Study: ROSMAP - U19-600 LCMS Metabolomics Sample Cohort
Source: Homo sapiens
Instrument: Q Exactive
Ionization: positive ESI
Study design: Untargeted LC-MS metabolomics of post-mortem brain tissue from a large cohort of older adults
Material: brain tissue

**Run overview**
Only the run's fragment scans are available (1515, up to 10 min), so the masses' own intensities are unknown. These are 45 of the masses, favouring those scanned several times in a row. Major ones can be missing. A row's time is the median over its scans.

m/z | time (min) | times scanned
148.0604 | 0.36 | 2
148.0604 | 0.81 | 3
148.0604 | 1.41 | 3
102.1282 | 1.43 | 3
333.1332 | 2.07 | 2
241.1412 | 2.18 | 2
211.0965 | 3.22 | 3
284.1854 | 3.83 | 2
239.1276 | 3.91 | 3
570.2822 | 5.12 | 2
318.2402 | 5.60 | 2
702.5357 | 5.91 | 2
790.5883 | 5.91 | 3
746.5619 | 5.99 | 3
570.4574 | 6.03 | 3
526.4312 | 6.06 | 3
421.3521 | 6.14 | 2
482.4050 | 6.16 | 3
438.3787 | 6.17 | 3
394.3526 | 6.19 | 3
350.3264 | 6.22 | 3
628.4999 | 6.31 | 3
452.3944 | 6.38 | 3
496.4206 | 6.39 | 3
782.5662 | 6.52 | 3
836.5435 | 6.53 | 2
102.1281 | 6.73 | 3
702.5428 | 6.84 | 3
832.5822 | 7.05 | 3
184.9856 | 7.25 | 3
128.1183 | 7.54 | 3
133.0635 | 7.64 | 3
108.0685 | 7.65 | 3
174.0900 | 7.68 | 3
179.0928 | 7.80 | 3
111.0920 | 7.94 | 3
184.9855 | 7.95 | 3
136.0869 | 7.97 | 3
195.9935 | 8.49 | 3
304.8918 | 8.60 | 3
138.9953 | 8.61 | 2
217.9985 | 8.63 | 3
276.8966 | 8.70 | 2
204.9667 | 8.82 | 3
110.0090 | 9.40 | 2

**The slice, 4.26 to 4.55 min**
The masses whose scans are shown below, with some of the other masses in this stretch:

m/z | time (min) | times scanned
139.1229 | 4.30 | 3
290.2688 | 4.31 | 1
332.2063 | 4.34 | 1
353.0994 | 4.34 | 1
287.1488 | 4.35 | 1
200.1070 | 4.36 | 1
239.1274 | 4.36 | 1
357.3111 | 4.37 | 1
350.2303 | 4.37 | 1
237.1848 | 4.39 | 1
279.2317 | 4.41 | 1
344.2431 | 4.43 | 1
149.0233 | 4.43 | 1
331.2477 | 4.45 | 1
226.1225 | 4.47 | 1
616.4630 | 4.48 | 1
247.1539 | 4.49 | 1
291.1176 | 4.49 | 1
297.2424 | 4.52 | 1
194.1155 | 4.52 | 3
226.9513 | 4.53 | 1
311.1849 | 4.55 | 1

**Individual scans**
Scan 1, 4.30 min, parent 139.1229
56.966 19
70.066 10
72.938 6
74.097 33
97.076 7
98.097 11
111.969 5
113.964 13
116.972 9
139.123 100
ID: Ion formula probably C8H15N2+. The call may need more than this one scan. Confidence 0.73.
Peak assignments: 139.123 = precursor; 98.097 = C6H12N+ (C2H3N lost); 97.076 = C5H9N2+ (C3H6 lost); 74.097 = C4H12N+ (C4H3N lost); 70.066 = C4H8N+ (C4H7N lost)

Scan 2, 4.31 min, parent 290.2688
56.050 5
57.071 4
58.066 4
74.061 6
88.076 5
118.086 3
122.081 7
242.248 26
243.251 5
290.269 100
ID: C16H36NO3+; most likely C16H35NO3 as [M+H]+. No structure assigned. Confidence 0.87. Likely class: Organonitrogen compounds.
Structure candidates for C16H35NO3 [M+H]+, most likely first: N,N-bis(2-hydroxyethyl)dodecan-1-amine oxide, CCCCCCCCCCCC[N+]([O-])(CCO)CCO: 49%; other: 51%
Peak assignments: 290.269 = precursor; 242.248 = C15H32NO+ (CH4O2 lost); 122.081 = C4H12NO3+; 118.086 = C5H12NO2+; 88.076 = C4H10NO+; 74.061 = C3H8NO+; 58.066 = C3H8N+; 57.071 = C4H9+; 56.050 = C3H6N+

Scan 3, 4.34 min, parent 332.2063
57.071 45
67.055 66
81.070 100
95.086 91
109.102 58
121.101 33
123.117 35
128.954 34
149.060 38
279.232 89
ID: Ion formula probably C16H30NO6+. The call may need more than this one scan. Confidence 0.64.
Peak assignments: 149.060 = C9H9O2+; 123.117 = C9H15+; 121.101 = C9H13+; 109.102 = C8H13+; 95.086 = C7H11+; 81.070 = C6H9+; 67.055 = C5H7+; 57.071 = C4H9+

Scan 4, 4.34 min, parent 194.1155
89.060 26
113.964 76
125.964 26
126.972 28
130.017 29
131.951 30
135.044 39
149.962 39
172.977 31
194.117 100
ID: Likely inorganic or metal-containing ion. A better scan would help confirm this. Confidence 0.78.

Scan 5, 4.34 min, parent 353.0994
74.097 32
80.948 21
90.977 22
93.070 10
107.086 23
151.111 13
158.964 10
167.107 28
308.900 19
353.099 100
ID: Ion formula probably C18H18NaO6+. This ion alone may not settle the call.

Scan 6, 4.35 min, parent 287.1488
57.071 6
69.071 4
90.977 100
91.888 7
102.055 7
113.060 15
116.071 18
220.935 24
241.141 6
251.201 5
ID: Ion formula probably C14H23O6+. A better scan would help confirm this. Some main peaks are unassigned, so the spectrum may be mixed.

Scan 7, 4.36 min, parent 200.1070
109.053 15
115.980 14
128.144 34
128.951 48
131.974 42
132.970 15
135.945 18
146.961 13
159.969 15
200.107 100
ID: Ion formula probably C13H14NO+. The call may need more than this one scan. Some main peaks are unassigned, so the spectrum may be mixed.

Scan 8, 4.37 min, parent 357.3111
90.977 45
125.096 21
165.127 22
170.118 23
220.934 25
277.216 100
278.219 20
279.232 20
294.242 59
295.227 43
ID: Ion formula probably C20H41N2O3+. This ion alone may not settle the call.

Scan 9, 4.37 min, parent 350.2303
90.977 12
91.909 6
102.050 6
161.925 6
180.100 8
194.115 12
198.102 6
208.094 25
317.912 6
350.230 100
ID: Ion formula probably C18H33NNaO4+.

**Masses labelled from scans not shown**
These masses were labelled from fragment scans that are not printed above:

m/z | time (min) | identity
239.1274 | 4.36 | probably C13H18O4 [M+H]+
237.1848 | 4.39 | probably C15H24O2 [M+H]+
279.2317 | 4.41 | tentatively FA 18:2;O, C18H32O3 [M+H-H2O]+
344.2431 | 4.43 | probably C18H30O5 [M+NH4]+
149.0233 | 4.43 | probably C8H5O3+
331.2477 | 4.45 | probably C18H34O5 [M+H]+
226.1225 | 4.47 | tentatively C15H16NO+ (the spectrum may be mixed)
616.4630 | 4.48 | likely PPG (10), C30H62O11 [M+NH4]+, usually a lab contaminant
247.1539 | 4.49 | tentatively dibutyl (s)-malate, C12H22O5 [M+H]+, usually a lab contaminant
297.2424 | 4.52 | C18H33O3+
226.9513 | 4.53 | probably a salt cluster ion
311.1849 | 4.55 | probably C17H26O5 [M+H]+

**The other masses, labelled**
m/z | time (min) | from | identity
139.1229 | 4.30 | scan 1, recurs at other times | tentatively C8H15N2+ (perhaps background, or a peak's tail)
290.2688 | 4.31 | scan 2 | probably C16H35NO3 [M+H]+
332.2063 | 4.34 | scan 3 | tentatively C16H30NO6+
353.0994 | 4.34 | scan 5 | tentatively C18H18NaO6+
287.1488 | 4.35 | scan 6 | tentatively C14H23O6+ (the spectrum may be mixed)
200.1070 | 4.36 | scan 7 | tentatively C13H14NO+ (the spectrum may be mixed)
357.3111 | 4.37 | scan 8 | tentatively C20H41N2O3+
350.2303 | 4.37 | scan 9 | tentatively C18H33NNaO4+
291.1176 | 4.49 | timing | probably [M+2Na-H]+ of the molecule that gives 247.1539 (tentatively dibutyl (s)-malate), usually a lab contaminant
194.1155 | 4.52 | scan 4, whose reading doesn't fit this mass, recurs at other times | not assigned (perhaps background, or a peak's tail)

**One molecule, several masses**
- At 4.49 min, 2 masses probably come from one molecule, tentatively dibutyl (s)-malate (C12H22O5), usually a lab contaminant: 247.1539 [M+H]+ and 291.1176 [M+2Na-H]+.